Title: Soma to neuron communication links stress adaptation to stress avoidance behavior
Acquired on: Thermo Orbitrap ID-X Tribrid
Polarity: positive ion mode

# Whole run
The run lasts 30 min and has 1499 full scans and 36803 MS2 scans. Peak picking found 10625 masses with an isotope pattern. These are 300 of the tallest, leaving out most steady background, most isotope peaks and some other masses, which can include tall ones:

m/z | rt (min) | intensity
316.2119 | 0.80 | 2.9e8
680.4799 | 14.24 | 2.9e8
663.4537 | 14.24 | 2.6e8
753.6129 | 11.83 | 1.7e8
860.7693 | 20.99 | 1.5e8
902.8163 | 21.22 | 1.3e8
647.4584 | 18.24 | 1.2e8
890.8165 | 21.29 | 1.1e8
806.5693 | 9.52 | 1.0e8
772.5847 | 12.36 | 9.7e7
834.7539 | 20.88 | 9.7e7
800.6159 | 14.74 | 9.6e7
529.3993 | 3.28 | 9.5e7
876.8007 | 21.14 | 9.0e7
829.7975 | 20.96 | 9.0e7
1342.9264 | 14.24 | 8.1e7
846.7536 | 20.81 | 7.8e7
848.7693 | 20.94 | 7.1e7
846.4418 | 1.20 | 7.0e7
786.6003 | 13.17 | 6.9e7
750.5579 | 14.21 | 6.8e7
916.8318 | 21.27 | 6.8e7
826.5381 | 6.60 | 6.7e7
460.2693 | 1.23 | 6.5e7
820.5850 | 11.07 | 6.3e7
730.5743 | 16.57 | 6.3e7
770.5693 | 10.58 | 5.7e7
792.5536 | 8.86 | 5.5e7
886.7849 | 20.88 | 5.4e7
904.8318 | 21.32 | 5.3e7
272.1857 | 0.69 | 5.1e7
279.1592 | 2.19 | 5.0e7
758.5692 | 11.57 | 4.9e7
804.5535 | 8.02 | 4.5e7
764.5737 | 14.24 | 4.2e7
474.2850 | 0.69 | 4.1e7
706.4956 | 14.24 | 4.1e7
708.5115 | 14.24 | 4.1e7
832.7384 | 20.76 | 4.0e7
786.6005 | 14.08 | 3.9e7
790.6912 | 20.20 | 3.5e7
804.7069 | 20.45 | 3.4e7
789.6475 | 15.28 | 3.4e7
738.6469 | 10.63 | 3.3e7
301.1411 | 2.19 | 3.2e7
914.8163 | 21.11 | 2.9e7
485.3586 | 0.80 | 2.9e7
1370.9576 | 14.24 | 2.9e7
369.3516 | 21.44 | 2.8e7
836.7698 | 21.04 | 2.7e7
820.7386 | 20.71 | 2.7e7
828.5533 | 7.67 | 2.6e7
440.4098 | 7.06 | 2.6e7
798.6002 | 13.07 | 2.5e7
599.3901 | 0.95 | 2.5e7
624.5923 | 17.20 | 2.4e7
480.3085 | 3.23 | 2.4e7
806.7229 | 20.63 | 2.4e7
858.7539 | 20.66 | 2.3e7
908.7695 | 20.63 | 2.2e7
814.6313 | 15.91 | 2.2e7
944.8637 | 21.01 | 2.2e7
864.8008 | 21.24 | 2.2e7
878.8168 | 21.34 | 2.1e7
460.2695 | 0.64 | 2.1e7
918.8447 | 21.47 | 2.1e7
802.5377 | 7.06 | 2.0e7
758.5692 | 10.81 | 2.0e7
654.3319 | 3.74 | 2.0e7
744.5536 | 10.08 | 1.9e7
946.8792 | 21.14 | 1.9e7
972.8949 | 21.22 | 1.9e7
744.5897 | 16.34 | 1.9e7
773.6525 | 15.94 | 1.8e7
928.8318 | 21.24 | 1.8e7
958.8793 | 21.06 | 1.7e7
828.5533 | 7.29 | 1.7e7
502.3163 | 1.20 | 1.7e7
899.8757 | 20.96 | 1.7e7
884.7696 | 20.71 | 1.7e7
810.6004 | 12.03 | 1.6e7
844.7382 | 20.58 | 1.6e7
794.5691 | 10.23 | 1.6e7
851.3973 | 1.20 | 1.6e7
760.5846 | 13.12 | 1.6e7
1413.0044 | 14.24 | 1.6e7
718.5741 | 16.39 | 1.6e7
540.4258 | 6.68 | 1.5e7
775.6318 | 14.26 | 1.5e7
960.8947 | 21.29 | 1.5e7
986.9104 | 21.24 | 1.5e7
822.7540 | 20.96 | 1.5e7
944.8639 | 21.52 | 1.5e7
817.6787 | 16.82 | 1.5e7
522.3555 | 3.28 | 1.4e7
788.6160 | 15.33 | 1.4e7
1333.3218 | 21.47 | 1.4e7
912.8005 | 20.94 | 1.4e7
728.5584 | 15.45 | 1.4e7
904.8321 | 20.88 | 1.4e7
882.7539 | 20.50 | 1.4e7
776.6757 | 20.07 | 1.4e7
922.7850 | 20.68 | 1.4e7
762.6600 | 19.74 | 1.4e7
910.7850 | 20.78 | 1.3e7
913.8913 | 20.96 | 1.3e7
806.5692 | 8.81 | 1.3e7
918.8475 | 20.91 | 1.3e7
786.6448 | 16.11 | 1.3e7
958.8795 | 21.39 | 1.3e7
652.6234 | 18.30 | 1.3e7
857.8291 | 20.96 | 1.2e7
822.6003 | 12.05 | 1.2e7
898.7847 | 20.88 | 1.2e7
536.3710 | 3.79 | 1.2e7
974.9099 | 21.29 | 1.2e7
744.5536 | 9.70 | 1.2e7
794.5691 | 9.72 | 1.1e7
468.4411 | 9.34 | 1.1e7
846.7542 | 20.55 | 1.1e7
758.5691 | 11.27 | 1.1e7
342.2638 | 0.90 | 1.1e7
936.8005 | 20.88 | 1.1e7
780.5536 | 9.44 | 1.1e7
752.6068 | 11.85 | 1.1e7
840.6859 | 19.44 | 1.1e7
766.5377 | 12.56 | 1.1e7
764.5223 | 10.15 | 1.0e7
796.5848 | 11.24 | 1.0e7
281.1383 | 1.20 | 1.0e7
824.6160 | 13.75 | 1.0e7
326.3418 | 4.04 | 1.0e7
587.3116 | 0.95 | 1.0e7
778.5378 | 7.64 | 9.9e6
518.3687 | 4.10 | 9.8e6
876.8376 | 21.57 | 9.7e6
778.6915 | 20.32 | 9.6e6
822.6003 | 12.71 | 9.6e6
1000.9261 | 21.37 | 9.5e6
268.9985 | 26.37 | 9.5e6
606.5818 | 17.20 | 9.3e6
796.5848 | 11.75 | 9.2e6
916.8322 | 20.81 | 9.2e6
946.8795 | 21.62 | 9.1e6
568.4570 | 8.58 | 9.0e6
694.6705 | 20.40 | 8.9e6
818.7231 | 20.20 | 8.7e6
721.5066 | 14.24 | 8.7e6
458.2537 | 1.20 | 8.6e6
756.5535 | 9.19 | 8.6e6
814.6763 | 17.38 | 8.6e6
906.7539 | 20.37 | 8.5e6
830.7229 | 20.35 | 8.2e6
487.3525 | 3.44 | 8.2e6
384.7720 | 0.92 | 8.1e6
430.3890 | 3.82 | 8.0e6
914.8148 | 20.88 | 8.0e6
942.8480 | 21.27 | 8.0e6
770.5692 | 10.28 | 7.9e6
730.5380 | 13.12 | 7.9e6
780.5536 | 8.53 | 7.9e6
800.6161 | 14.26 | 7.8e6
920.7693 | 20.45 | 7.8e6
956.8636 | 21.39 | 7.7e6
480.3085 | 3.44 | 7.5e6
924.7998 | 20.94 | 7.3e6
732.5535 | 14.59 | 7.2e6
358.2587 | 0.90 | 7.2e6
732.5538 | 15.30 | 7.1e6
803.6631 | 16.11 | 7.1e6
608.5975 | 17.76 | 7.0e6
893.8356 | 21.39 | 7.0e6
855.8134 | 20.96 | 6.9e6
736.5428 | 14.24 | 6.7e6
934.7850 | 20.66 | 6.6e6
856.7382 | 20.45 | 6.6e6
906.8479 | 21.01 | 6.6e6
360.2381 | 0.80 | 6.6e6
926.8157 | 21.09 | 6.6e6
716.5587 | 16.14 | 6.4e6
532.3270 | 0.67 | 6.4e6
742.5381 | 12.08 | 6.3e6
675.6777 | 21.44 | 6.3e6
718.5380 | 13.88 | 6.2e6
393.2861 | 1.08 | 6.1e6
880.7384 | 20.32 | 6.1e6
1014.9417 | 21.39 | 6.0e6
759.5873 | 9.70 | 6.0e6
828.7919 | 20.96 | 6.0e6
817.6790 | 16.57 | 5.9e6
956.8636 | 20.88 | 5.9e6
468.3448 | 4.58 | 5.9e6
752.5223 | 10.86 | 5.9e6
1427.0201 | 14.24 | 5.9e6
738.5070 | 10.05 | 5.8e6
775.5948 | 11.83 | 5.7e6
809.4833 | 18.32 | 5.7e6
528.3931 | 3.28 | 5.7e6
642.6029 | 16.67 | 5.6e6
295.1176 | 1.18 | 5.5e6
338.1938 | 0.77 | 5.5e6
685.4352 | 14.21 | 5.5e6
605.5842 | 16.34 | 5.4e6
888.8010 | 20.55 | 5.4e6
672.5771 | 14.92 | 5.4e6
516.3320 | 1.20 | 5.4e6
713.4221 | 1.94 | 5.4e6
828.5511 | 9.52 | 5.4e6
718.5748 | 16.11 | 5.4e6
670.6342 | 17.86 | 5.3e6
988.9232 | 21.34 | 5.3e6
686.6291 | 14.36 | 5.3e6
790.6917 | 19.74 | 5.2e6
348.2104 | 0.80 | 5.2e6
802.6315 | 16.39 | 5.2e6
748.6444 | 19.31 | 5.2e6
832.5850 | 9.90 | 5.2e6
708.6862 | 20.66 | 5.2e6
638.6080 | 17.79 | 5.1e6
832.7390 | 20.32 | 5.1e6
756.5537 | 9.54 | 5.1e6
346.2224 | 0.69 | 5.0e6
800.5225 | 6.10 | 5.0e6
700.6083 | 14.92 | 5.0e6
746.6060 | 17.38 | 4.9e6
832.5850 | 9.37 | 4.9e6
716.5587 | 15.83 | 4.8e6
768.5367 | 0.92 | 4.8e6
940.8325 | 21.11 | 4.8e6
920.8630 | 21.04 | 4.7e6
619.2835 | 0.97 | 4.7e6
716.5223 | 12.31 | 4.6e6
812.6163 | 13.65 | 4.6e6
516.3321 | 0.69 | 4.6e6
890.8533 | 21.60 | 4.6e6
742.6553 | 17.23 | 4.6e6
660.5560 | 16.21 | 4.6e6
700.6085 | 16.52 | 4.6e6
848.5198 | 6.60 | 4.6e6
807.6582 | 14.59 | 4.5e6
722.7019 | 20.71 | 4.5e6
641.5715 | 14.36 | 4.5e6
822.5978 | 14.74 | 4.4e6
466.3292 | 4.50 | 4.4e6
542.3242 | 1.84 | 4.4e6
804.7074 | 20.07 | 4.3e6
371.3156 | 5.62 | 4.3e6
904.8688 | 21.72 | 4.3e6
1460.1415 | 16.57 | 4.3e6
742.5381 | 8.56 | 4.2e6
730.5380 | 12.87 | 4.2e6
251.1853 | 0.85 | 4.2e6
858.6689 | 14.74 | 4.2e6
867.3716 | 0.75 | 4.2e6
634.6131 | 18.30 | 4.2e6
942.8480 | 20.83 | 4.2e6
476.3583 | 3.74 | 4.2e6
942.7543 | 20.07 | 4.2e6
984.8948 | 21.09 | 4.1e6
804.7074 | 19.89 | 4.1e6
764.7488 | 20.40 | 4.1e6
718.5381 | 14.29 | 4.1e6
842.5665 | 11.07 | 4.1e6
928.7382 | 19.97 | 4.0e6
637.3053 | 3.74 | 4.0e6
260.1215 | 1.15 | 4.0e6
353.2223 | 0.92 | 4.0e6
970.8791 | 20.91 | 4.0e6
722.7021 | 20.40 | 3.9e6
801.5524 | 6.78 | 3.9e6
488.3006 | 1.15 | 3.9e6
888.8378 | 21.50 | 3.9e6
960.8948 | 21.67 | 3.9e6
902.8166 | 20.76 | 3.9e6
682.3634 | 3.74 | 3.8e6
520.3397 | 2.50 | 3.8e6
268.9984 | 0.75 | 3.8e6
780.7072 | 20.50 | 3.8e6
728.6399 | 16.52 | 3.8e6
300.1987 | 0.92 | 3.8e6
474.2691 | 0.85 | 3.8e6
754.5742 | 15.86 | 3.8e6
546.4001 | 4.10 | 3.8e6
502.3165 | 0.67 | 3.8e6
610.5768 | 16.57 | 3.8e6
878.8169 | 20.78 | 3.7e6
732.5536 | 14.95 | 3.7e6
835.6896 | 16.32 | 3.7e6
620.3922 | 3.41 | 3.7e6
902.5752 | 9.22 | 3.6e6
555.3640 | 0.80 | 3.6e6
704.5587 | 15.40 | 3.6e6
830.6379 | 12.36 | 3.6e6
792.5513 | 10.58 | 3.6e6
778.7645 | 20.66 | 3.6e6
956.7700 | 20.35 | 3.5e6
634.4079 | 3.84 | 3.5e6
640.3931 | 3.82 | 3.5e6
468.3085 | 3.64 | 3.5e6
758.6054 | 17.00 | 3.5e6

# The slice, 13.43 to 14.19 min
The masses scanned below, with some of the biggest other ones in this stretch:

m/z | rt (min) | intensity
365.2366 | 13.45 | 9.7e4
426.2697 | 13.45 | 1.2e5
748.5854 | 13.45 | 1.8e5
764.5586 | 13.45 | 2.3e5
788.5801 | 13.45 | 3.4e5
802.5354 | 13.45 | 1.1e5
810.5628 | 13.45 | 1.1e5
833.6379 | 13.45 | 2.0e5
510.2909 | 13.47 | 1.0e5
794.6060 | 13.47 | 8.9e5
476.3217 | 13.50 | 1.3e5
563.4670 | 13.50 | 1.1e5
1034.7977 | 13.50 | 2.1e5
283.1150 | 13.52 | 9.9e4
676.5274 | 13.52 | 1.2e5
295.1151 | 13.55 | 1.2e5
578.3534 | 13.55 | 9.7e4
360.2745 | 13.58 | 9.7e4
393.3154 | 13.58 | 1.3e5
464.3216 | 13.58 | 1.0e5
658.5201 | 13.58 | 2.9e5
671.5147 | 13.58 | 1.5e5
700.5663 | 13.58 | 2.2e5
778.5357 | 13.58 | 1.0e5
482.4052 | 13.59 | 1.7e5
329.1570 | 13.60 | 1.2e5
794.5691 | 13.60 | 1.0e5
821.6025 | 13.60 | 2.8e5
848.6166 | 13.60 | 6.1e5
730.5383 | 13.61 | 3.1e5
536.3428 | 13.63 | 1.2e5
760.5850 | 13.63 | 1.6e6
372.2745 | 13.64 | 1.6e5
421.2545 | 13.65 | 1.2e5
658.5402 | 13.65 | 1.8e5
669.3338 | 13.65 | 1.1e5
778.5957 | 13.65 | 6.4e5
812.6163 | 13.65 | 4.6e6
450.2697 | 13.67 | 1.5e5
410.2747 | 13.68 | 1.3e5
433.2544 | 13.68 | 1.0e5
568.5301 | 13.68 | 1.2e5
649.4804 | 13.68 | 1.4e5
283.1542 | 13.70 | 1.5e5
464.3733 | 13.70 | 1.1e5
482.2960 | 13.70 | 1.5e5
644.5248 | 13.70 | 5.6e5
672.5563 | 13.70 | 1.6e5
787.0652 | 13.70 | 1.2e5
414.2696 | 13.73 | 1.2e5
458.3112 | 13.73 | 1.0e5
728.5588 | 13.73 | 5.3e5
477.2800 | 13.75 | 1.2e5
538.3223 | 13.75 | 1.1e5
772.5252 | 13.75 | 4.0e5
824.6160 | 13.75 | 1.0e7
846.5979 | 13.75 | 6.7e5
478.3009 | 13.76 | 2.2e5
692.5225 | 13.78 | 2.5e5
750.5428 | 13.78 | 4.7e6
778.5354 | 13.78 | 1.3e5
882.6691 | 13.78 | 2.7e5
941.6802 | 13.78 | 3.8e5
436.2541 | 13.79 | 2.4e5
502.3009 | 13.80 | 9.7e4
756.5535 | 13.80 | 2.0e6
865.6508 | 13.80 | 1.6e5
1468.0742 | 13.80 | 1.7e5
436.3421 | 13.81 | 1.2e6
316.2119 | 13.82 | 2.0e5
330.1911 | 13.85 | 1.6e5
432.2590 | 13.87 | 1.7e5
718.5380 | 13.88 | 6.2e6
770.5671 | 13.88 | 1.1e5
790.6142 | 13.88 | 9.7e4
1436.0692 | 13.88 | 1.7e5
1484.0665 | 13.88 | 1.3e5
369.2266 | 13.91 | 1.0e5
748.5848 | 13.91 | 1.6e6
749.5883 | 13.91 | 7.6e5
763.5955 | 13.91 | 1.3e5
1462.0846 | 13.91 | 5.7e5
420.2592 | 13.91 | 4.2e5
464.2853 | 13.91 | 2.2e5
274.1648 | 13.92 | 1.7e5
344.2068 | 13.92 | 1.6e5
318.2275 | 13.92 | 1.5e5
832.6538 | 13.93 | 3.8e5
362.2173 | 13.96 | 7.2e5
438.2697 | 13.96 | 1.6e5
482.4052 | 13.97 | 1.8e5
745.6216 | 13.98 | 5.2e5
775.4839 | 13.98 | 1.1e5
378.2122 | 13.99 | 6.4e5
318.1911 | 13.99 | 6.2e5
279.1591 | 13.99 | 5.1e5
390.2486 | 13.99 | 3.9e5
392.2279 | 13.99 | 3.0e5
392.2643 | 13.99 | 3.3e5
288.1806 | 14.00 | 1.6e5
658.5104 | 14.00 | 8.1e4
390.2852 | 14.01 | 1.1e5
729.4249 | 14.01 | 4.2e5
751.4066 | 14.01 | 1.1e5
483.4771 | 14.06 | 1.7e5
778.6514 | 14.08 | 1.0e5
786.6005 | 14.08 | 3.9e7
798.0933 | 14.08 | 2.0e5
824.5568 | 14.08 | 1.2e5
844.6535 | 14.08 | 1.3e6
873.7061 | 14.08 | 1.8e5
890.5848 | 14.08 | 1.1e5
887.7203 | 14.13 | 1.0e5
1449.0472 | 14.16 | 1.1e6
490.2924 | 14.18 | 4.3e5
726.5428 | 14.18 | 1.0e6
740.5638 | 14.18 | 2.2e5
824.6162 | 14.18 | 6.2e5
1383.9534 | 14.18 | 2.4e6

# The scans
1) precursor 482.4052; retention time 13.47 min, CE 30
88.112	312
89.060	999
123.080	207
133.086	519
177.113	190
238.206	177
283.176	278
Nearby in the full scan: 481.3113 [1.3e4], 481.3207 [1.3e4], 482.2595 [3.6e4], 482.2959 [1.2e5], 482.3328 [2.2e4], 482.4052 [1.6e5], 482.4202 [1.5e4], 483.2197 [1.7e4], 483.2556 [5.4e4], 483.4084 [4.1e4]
The ion is C25H56NO7+. Class: Organooxygen compounds.
Peak formulas, by exact mass:
- m/z 123.080 C8H11O+

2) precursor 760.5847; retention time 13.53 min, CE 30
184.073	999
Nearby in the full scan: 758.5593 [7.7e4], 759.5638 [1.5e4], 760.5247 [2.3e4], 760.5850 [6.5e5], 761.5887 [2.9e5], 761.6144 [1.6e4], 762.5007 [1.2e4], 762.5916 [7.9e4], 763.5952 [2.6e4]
Ion C42H83NO8P+, likely [M+H]+ of C42H82NO8P; structure open. Class: Glycerophospholipids.
Peak formulas, by exact mass:
- m/z 184.073 C5H15NO4P+

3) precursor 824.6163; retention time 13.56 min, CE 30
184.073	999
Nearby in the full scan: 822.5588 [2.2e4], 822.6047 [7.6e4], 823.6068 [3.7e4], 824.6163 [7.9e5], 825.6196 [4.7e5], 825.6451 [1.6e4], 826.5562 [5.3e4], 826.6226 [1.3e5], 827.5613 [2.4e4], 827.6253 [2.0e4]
Ion C47H87NO8P+, likely [M+H]+ of C47H86NO8P; structure open. Class: Glycerophospholipids.
Peak formulas, by exact mass:
- m/z 184.073 C5H15NO4P+

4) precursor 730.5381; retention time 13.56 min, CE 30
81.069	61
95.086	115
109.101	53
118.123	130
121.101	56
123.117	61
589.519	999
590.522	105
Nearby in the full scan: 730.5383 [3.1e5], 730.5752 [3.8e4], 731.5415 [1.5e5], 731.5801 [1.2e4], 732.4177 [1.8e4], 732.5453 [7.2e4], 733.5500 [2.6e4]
Ion C40H77NO8P+, likely [M+H]+ of C40H76NO8P; structure open. Class: Glycerophospholipids.
Peak formulas, by exact mass:
- m/z 81.069 C6H9+
- m/z 95.086 C7H11+
- m/z 109.101 C8H13+
- m/z 118.123 C6H16NO+
- m/z 121.101 C9H13+
- m/z 123.117 C9H15+
- m/z 589.519 C38H69O4+

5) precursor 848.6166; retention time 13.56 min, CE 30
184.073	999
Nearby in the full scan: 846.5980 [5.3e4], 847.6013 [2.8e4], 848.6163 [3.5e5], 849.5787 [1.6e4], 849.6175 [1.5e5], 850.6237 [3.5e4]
Ion C49H87NO8P+, likely [M+H]+ of C49H86NO8P; structure open. Class: Glycerophospholipids.
Peak formulas, by exact mass:
- m/z 184.073 C5H15NO4P+

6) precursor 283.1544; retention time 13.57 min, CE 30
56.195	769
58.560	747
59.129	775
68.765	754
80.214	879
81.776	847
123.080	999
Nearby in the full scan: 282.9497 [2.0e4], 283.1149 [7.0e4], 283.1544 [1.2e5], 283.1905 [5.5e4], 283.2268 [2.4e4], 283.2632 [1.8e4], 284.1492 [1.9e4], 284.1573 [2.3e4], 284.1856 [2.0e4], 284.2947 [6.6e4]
Tentative composition C15H23O5+. This scan alone may not settle the call. Some main peaks are unassigned, so the spectrum may be mixed. The spectrum may be mixed.

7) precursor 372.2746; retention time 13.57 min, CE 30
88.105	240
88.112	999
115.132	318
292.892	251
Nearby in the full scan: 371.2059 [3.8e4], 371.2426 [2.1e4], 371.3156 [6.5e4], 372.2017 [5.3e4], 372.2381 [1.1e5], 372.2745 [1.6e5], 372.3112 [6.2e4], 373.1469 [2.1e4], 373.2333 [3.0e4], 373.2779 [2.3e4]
Tentative composition C20H38NO5+. The spectrum may be mixed.
Peak formulas, by exact mass:
- m/z 88.112 C5H14N+
Candidates for C20H34O5 [M+NH4]+, with the chance of each:
- PGD1, CCCCCC(O)C=CC1C(=O)CC(O)C1CCCCCCC(=O)O: 0.26
- none of these: 0.74

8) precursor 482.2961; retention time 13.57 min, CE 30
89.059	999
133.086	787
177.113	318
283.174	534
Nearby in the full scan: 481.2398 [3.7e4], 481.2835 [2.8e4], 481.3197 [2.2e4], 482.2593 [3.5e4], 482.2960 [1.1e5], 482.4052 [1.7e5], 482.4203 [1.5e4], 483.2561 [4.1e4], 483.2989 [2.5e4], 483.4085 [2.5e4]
The ion is C22H44NO10+.
Peak formulas, by exact mass:
- m/z 89.059 C4H9O2+
- m/z 133.086 C6H13O3+
- m/z 283.174 C12H27O7+

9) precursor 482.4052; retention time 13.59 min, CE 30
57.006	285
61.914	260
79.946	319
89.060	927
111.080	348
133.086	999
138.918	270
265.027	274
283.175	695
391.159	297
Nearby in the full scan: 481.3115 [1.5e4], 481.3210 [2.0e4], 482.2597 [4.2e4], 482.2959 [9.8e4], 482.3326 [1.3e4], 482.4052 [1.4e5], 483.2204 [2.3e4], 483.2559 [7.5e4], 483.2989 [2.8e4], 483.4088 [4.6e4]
Ion C25H56NO7+, likely [M+NH4]+ of C25H52O7; structure open. Class: Organooxygen compounds. This scan alone may not settle the call. The spectrum may be mixed.
Peak formulas, by exact mass:
- m/z 111.080 C7H11O+
- m/z 283.175 C12H27O7+
Candidates for C25H52O7 [M+NH4]+, with the chance of each:
- CCCCCCCCCCCCCOCCOCCOCCOCCOCCOCCO: 0.25
- CCCCCCCCCCCC(C)OCCOCCOCCOCCOCCOCCO (in silico): 0.05
- none of these: 0.70

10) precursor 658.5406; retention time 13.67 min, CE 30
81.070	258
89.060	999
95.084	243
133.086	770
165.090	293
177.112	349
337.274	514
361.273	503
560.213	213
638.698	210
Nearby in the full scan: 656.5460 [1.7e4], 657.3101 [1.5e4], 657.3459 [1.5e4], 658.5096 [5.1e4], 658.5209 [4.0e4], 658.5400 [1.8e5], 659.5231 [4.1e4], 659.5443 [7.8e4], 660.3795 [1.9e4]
Ion C41H72NO5+, likely [M+NH4]+ of C41H68O5; structure open. Class: Glycerolipids.
Peak formulas, by exact mass:
- m/z 81.070 C6H9+
- m/z 165.090 C10H13O2+
- m/z 337.274 C21H37O3+
- m/z 361.273 C23H37O3+

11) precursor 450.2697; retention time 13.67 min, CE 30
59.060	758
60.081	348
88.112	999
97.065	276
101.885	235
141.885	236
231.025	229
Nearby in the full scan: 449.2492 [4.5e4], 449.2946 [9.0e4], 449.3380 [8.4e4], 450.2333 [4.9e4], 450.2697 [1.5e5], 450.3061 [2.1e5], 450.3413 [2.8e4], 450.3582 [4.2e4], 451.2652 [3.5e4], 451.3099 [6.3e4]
Low-mass fragments fit 97.065 C6H9O+, 88.112 C5H14N+, 60.081 C3H10N+, 59.060 C2H7N2+. No formula scored well. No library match. The spectrum may be mixed.

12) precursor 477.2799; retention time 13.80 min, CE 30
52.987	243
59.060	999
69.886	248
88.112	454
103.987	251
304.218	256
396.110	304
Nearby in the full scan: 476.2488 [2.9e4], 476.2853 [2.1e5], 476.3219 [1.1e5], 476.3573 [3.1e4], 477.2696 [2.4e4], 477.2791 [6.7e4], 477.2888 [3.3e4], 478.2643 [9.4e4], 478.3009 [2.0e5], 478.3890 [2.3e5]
Low-mass fragments fit 88.112 C5H14N+, 59.060 C2H7N2+. No formula scored well. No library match. The spectrum may be mixed.

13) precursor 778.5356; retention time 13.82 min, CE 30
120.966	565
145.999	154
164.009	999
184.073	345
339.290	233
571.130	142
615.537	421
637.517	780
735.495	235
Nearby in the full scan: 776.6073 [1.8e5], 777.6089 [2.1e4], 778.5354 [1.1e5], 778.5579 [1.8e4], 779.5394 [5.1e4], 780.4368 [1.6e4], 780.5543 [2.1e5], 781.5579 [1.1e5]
The ion is C42H78NNaO8P+. Class: Glycerophospholipids.
Peak formulas, by exact mass:
- m/z 145.999 C4H5NO3P+
- m/z 164.009 C2H8NNaO4P+
- m/z 339.290 C22H38NNa+•

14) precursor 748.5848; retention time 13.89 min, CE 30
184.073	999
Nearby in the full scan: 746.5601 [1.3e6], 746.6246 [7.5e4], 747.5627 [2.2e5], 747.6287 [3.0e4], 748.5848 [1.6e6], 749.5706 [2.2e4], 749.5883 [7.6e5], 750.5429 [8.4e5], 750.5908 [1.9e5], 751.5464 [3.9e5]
Ion C41H83NO8P+, likely [M+H]+ of C41H82NO8P; structure open. Class: Glycerophospholipids.
Peak formulas, by exact mass:
- m/z 184.073 C5H15NO4P+

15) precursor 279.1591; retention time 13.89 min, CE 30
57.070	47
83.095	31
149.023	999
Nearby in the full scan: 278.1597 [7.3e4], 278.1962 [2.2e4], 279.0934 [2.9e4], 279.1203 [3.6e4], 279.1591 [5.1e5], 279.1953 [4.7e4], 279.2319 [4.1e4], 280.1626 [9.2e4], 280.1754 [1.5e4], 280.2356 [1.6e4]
Ion C16H23O4+, likely [M+H]+ of C16H22O4; structure open. Class: Benzene and substituted derivatives.
Peak formulas, by exact mass:
- m/z 57.070 C4H9+
- m/z 149.023 C8H5O3+

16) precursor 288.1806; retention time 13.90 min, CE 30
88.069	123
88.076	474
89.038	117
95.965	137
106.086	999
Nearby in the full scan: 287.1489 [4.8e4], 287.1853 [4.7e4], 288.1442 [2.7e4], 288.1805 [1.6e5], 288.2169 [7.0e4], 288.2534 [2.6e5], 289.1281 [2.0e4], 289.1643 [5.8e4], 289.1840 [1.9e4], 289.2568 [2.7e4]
Tentative composition C14H26NO5+. The spectrum may be mixed.
Peak formulas, by exact mass:
- m/z 88.076 C4H10NO+
- m/z 89.038 C7H5+
- m/z 106.086 C4H12NO2+

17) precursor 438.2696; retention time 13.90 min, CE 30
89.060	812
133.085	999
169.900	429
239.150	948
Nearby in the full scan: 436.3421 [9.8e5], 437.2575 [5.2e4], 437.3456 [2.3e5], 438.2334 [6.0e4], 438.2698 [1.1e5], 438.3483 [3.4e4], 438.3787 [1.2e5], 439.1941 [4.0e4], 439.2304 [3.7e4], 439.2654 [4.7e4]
Tentative composition C20H40NO9+. Another ion of the same compound would help confirm this. The spectrum may be mixed.
Peak formulas, by exact mass:
- m/z 89.060 C4H9O2+
- m/z 133.085 C6H13O3+

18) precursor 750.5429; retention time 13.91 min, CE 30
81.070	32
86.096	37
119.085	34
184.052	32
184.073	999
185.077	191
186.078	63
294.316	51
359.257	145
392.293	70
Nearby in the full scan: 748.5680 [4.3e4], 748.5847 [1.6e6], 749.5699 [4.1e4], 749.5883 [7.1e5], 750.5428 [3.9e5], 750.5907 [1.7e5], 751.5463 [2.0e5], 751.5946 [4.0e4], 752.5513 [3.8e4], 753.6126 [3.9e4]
Tentative composition C43H77NO7P+. Class: Glycerophospholipids.
Peak formulas, by exact mass:
- m/z 184.073 C5H15NO4P+
- m/z 294.316 C20H40N+
- m/z 359.257 C23H35O3+
- m/z 392.293 C27H38NO+

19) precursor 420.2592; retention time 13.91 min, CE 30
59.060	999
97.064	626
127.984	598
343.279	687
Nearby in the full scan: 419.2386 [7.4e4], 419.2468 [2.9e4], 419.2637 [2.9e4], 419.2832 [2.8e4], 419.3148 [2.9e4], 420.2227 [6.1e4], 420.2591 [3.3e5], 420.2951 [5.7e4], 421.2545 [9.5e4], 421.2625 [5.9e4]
Tentative composition C20H38NO8+. This scan alone may not settle the call. Some main peaks are unassigned, so the spectrum may be mixed.

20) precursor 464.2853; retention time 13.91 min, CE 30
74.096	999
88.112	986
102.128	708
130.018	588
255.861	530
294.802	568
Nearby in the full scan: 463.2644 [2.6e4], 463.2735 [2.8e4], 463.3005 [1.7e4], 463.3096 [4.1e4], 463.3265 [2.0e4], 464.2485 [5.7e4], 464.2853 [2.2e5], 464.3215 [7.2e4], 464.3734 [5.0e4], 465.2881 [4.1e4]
Tentative composition C22H42NO9+. Another ion of the same compound would help confirm this.
Peak formulas, by exact mass:
- m/z 74.096 C4H12N+
- m/z 88.112 C5H14N+
- m/z 102.128 C6H16N+

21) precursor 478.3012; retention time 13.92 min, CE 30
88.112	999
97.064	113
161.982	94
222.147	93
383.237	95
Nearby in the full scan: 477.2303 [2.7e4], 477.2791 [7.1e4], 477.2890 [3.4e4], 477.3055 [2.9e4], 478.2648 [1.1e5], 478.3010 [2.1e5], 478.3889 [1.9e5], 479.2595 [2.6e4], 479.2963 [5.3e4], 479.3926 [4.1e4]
Low-mass fragments fit 97.064 C6H9O+, 88.112 C5H14N+. No formula scored well. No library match. The spectrum may be mixed.

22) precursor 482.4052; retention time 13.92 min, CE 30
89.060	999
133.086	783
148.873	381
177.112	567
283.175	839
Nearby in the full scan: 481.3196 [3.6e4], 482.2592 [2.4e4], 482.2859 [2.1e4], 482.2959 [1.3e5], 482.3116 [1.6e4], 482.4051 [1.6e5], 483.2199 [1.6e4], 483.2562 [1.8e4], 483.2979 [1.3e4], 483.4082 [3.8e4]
Tentatively CCCCCCCCCCCCCOCCOCCOCCOCCOCCOCCO or a related isomer (C25H52O7, [M+NH4]+). Class: Organooxygen compounds. The spectrum may be mixed.
Peak formulas, by exact mass:
- m/z 283.175 C12H27O7+
Candidates for C25H52O7 [M+NH4]+, with the chance of each:
- CCCCCCCCCCCCCOCCOCCOCCOCCOCCOCCO: 0.45
- none of these: 0.55

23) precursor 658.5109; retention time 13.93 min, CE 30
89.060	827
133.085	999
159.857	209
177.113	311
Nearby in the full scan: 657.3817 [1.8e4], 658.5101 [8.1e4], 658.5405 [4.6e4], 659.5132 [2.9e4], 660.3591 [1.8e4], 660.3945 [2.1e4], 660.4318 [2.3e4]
Ion C33H72NO11+, likely [M+NH4]+ of C33H68O11; structure open. Class: Organooxygen compounds.
Peak formulas, by exact mass:
- m/z 89.060 C4H9O2+
- m/z 133.085 C6H13O3+
- m/z 177.113 C8H17O4+

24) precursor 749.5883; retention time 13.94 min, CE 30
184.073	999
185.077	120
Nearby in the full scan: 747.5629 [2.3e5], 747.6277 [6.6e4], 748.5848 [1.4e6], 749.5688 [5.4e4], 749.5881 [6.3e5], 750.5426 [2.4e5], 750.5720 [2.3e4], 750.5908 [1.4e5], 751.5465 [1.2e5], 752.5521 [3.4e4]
Likely the lipid PC 33:0 (C41H82NO8P, [M+H]+). What was isolated is the M+1 isotope of that ion.

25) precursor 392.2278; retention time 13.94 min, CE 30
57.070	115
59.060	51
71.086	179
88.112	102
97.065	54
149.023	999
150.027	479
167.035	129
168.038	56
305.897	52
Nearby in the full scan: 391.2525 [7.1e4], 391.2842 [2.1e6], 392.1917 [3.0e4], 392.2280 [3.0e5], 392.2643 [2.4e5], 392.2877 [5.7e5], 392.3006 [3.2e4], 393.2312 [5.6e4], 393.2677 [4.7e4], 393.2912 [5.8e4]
Tentative composition C18H34NO8+. This spectrum alone may not be enough to confirm it. The spectrum may be mixed.
Peak formulas, by exact mass:
- m/z 57.070 C4H9+
- m/z 71.086 C5H11+
- m/z 97.065 C6H9O+
- m/z 149.023 C8H5O3+

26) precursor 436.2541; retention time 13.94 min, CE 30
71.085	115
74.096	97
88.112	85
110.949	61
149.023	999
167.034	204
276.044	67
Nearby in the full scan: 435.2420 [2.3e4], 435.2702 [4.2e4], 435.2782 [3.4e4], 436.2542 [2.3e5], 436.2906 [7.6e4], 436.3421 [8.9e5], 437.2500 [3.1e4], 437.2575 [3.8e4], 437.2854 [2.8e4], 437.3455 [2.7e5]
Low-mass fragments fit 88.112 C5H14N+, 74.096 C4H12N+, 71.085 C5H11+. No formula scored well. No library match. The spectrum may be mixed.

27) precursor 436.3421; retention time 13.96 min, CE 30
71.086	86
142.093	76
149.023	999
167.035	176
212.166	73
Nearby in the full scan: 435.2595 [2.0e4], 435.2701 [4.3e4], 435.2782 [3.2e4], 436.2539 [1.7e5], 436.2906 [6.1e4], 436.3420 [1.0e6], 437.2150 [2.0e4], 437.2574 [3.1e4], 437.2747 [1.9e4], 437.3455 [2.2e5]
Ion C26H46NO4+, likely [M+NH4]+ of C26H42O4; structure open. Class: Benzene and substituted derivatives.
Peak formulas, by exact mass:
- m/z 71.086 C5H11+
- m/z 149.023 C8H5O3+
Candidates for C26H42O4 [M+NH4]+, with the chance of each:
- Dinonyl phthalate, CCCCCCCCCOC(=O)c1ccccc1C(=O)OCCCCCCCCC: 0.11
- Octyl decyl phthalate, CCCCCCCCCCOC(=O)c1ccccc1C(=O)OCCCCCCCC: 0.05
- 1-O-heptyl 2-O-undecyl benzene-1,2-dicarboxylate, CCCCCCCCCCCOC(=O)c1ccccc1C(=O)OCCCCCCC: 0.04
- bis(2-ethylheptyl) benzene-1,2-dicarboxylate, CCCCCC(CC)COC(=O)c1ccccc1C(=O)OCC(CC)CCCCC: 0.03
- none of these: 0.77

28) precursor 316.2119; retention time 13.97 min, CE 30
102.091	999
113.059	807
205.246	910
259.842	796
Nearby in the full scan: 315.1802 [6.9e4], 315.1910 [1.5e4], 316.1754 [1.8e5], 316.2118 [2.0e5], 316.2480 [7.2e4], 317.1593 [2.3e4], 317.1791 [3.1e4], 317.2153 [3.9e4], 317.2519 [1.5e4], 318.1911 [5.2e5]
Tentative composition C16H30NO5+. The spectrum may be mixed.
Peak formulas, by exact mass:
- m/z 102.091 C5H12NO+
- m/z 113.059 C6H9O2+

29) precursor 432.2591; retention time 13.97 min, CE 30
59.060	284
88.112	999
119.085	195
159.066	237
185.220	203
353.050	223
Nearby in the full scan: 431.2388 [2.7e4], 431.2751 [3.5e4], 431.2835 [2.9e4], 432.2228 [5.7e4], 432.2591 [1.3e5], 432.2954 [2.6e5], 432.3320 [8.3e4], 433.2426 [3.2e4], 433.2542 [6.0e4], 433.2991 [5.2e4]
Low-mass fragments fit 159.066 C8H7N4+, 119.085 C9H11+, 88.112 C5H14N+, 59.060 C2H7N2+. No formula scored well. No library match. The spectrum may be mixed.

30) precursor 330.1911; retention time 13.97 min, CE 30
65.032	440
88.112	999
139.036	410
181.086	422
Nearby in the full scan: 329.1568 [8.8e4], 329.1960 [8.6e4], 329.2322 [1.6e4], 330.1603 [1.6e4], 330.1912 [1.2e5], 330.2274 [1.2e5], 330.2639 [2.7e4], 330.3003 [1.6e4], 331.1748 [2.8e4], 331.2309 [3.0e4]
Tentative composition C16H28NO6+. This scan alone may not settle the call. The spectrum may be mixed.
Peak formulas, by exact mass:
- m/z 88.112 C5H14N+
- m/z 181.086 C10H13O3+

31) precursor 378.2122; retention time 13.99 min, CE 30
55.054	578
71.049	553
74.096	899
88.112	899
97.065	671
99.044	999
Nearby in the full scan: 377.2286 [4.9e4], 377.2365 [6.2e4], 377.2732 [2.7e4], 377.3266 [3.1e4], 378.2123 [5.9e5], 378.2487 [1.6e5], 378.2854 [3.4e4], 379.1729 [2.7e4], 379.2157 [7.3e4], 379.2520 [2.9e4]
The ion is C17H32NO8+. This scan alone may not settle the call.
Peak formulas, by exact mass:
- m/z 55.054 C4H7+
- m/z 71.049 C4H7O+
- m/z 97.065 C6H9O+
- m/z 99.044 C5H7O2+

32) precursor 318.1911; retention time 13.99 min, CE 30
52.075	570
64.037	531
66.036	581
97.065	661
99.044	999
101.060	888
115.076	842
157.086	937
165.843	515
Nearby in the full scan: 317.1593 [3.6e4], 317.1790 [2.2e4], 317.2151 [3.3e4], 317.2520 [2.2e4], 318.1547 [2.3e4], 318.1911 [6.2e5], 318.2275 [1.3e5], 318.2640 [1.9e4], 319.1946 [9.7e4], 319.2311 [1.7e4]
Tentative composition C15H28NO6+. This scan alone may not settle the call.
Peak formulas, by exact mass:
- m/z 97.065 C6H9O+
- m/z 99.044 C5H7O2+
- m/z 101.060 C5H9O2+
- m/z 115.076 C6H11O2+
- m/z 157.086 C8H13O3+

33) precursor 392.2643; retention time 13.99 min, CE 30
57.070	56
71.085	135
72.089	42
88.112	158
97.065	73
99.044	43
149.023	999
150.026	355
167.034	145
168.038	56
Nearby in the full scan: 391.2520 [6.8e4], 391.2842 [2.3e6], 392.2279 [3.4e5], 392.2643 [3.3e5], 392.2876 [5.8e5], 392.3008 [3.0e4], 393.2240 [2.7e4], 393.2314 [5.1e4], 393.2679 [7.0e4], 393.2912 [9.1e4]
Low-mass fragments fit 97.065 C6H9O+, 88.112 C5H14N+, 71.085 C5H11+, 57.070 C4H9+. No formula scored well. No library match. The spectrum may be mixed.

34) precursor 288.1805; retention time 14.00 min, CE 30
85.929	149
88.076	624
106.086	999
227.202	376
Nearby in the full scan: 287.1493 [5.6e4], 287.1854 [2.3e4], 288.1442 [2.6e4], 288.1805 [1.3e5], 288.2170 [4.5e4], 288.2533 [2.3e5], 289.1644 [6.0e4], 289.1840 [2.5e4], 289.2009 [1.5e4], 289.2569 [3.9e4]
The ion is C14H26NO5+. This scan alone may not settle the call. The spectrum may be mixed.
Peak formulas, by exact mass:
- m/z 88.076 C4H10NO+
- m/z 106.086 C4H12NO2+

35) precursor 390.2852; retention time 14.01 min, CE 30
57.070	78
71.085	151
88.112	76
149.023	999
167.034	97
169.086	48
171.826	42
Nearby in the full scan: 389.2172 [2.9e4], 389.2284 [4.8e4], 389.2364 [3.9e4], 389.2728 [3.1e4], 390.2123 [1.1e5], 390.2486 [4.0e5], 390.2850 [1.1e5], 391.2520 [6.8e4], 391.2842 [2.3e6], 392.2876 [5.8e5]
Tentative composition C20H40NO6+. Another ion of the same compound would help confirm this. The spectrum may be mixed.
Peak formulas, by exact mass:
- m/z 57.070 C4H9+
- m/z 71.085 C5H11+
- m/z 88.112 C5H14N+
- m/z 149.023 C8H5O3+
- m/z 167.034 C8H7O4+
- m/z 169.086 C9H13O3+

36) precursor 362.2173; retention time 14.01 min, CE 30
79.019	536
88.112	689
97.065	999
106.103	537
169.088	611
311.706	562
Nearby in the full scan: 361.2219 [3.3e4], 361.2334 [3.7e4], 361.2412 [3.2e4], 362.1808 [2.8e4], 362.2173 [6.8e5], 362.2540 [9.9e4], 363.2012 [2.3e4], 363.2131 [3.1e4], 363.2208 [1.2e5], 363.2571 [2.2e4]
Tentative composition C17H32NO7+. This scan alone may not settle the call.
Peak formulas, by exact mass:
- m/z 97.065 C6H9O+
- m/z 169.088 C12H11N+•

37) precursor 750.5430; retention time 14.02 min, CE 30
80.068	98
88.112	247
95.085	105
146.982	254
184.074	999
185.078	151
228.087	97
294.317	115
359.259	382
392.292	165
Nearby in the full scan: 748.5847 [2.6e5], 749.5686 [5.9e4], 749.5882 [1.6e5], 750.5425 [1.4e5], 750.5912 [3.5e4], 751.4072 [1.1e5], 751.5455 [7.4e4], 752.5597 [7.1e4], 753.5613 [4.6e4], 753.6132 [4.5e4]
Tentative composition C43H77NO7P+. Class: Glycerophospholipids.
Peak formulas, by exact mass:
- m/z 88.112 C5H14N+
- m/z 95.085 C7H11+
- m/z 184.074 C5H15NO4P+
- m/z 359.259 C26H33N+•
- m/z 392.292 C20H43NO4P+

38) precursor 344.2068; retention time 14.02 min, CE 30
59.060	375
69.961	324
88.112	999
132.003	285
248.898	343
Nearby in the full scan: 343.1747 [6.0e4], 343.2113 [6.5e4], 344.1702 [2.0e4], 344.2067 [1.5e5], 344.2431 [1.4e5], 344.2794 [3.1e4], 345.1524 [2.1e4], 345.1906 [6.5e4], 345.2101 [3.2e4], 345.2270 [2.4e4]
Tentative composition C17H30NO6+. Another ion of the same compound would help confirm this. Some main peaks are unassigned, so the spectrum may be mixed. The spectrum may be mixed.

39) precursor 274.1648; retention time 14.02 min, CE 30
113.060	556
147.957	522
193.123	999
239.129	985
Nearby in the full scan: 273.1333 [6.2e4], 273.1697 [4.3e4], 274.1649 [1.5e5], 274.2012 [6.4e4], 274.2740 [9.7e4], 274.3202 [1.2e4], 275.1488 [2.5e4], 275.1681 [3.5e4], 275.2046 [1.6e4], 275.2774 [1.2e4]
The ion is C13H24NO5+. This scan alone may not settle the call. The spectrum may be mixed.

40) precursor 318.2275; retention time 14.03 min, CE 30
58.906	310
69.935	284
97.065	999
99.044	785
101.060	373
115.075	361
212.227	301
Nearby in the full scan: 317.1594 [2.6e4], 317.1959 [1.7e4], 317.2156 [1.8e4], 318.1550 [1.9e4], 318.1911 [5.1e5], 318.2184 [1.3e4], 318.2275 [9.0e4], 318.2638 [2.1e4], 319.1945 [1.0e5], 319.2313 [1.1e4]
Tentative composition C16H32NO5+. The spectrum may be mixed.
Peak formulas, by exact mass:
- m/z 97.065 C6H9O+
- m/z 99.044 C5H7O2+
- m/z 101.060 C5H9O2+
- m/z 115.075 C6H11O2+

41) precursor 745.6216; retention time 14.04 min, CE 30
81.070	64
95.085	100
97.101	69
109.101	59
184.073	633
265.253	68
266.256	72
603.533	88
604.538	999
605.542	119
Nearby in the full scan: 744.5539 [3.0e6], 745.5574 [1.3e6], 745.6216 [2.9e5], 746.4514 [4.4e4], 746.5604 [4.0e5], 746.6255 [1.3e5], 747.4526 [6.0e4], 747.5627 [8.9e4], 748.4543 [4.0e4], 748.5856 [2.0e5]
Tentative composition C42H86N2O6P+. The spectrum may be mixed.

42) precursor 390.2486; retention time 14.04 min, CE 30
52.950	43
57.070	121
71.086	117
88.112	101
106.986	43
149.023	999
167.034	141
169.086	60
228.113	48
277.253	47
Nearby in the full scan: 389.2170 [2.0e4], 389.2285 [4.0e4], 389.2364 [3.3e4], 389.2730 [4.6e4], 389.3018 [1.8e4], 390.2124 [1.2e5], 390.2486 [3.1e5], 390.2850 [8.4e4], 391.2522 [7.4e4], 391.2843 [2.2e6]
Low-mass fragments fit 169.086 C9H13O3+, 88.112 C5H14N+, 71.086 C5H11+, 57.070 C4H9+. No formula scored well. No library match.

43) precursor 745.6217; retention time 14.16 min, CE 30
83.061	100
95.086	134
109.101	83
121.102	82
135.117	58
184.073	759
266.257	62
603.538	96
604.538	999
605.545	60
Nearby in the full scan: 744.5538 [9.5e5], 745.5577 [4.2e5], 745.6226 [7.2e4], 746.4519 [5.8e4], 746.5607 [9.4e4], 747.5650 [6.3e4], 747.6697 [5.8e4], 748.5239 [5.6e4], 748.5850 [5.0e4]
Tentative composition C42H86N2O6P+. The spectrum may be mixed.

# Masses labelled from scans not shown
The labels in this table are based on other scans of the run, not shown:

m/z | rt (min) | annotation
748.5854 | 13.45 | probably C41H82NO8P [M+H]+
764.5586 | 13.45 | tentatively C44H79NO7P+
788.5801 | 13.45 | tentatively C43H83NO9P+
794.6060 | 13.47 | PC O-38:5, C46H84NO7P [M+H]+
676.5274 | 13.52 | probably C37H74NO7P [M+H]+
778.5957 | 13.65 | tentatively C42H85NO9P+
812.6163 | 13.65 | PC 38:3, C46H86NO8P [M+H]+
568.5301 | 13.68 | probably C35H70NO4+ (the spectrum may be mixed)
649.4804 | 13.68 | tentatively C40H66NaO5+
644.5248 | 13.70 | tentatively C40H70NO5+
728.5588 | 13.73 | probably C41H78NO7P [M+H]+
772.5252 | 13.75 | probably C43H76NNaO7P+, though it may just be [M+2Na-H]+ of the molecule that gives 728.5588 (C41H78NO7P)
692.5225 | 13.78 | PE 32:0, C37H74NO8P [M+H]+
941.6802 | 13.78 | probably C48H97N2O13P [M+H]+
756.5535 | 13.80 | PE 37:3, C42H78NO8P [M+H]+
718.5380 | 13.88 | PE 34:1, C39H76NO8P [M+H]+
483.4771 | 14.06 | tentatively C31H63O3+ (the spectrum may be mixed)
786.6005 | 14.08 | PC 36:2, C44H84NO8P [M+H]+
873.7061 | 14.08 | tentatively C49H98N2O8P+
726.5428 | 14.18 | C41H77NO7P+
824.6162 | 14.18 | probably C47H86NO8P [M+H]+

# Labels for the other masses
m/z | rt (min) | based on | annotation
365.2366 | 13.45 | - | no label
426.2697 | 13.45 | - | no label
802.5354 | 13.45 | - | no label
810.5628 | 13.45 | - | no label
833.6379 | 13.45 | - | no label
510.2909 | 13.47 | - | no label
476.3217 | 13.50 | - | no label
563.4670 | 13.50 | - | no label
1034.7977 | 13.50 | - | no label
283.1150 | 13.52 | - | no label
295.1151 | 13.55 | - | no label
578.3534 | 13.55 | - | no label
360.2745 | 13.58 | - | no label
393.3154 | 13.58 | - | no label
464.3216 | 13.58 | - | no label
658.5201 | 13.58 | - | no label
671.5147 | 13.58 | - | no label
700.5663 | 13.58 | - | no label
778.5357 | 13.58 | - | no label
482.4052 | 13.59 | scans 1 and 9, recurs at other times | probably C25H52O7 [M+NH4]+ (the spectrum may be mixed) (perhaps background, or a peak's tail)
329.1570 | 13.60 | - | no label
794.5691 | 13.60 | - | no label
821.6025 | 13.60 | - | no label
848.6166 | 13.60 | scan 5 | probably C49H86NO8P [M+H]+
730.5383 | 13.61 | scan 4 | probably C40H76NO8P [M+H]+
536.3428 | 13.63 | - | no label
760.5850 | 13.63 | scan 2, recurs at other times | probably C42H82NO8P [M+H]+ (perhaps background, or a peak's tail)
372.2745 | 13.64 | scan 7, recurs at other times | tentatively C20H38NO5+ (the spectrum may be mixed) (perhaps background, or a peak's tail)
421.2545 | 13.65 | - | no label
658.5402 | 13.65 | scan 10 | probably C41H68O5 [M+NH4]+
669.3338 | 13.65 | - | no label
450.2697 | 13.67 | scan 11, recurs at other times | no label (perhaps background, or a peak's tail)
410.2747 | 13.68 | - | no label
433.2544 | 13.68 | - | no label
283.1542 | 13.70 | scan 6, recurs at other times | tentatively C15H23O5+ (the spectrum may be mixed) (perhaps background, or a peak's tail)
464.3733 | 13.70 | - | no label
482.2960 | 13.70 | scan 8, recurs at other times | C22H44NO10+ (perhaps background, or a peak's tail)
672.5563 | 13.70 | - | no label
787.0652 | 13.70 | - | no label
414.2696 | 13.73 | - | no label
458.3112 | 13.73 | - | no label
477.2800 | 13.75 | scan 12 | no label
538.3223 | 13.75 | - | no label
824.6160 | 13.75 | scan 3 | probably C47H86NO8P [M+H]+
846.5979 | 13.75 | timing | probably [M+Na]+ of the molecule that gives 824.6160 (C47H86NO8P)
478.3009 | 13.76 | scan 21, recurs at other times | no label (perhaps background, or a peak's tail)
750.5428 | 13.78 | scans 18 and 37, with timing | tentatively C43H77NO7P+, though it may just be [M+Na]+ of the molecule that gives 728.5588 (C41H78NO7P)
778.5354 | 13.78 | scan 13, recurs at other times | C42H78NNaO8P+ (perhaps background, or a peak's tail)
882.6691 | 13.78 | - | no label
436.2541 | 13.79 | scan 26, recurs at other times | no label (perhaps background, or a peak's tail)
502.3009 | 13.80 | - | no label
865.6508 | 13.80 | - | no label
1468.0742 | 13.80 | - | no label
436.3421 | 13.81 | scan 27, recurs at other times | probably C26H42O4 [M+NH4]+ (perhaps background, or a peak's tail)
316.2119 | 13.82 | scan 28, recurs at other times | tentatively C16H30NO5+ (the spectrum may be mixed) (perhaps background, or a peak's tail)
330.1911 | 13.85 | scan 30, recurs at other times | tentatively C16H28NO6+ (the spectrum may be mixed) (perhaps background, or a peak's tail)
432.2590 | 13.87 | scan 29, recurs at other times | no label (perhaps background, or a peak's tail)
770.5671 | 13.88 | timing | probably [M+Na]+ of the molecule that gives 748.5848 (C41H82NO8P)
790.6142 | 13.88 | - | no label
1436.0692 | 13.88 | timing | probably [2M+H]+ of the molecule that gives 718.5380 (PE 34:1)
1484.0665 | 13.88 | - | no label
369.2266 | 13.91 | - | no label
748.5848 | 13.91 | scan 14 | probably C41H82NO8P [M+H]+
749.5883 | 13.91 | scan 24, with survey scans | probably an isotope peak of 748.5848
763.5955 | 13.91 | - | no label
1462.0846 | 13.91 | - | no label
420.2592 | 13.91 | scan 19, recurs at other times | tentatively C20H38NO8+ (the spectrum may be mixed) (perhaps background, or a peak's tail)
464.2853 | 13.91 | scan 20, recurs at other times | tentatively C22H42NO9+ (perhaps background, or a peak's tail)
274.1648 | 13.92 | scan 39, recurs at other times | probably C13H24NO5+ (the spectrum may be mixed) (perhaps background, or a peak's tail)
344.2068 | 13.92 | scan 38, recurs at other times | tentatively C17H30NO6+ (the spectrum may be mixed) (perhaps background, or a peak's tail)
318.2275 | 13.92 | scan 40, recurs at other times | tentatively C16H32NO5+ (the spectrum may be mixed) (perhaps background, or a peak's tail)
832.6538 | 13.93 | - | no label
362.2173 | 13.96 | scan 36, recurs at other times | tentatively C17H32NO7+ (perhaps background, or a peak's tail)
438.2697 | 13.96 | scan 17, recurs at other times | tentatively C20H40NO9+ (the spectrum may be mixed) (perhaps background, or a peak's tail)
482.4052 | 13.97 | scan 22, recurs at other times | tentatively CCCCCCCCCCCCCOCCOCCOCCOCCOCCOCCO or an isomer, C25H52O7 [M+NH4]+ (the spectrum may be mixed), usually a lab contaminant (perhaps background, or a peak's tail)
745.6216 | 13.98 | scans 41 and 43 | tentatively C42H86N2O6P+ (the spectrum may be mixed)
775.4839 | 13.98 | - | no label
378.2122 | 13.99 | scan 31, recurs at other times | probably C17H32NO8+ (perhaps background, or a peak's tail)
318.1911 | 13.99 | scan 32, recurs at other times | tentatively C15H28NO6+ (perhaps background, or a peak's tail)
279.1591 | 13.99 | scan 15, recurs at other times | probably C16H22O4 [M+H]+ (perhaps background, or a peak's tail)
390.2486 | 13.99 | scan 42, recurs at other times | no label (perhaps background, or a peak's tail)
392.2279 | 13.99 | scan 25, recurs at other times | tentatively C18H34NO8+ (the spectrum may be mixed) (perhaps background, or a peak's tail)
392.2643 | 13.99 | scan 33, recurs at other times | no label (perhaps background, or a peak's tail)
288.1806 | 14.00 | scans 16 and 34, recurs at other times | tentatively C14H26NO5+ (the spectrum may be mixed) (perhaps background, or a peak's tail)
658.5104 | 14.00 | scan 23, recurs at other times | probably C33H68O11 [M+NH4]+ (perhaps background, or a peak's tail)
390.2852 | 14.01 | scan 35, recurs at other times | tentatively C20H40NO6+ (the spectrum may be mixed) (perhaps background, or a peak's tail)
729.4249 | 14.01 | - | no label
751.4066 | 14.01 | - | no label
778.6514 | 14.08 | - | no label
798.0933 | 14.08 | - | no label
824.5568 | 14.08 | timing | probably [M+K]+ of the molecule that gives 786.6005 (PC 36:2)
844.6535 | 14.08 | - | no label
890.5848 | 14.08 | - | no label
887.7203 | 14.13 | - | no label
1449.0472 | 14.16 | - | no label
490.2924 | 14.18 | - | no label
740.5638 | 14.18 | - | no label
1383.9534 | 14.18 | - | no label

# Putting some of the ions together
- At 13.75 min, 2 masses probably come from one molecule, C47H86NO8P: 824.6160 [M+H]+ and 846.5979 [M+Na]+.
- At 13.88 min, 2 masses probably come from one molecule, PE 34:1 (C39H76NO8P): 718.5380 [M+H]+ and 1436.0692 [2M+H]+.
- At 13.91 min, 2 masses probably come from one molecule, C41H82NO8P: 748.5848 [M+H]+ and 770.5671 [M+Na]+.
- At 14.08 min, 2 masses probably come from one molecule, PC 36:2 (C44H84NO8P): 786.6005 [M+H]+ and 824.5568 [M+K]+.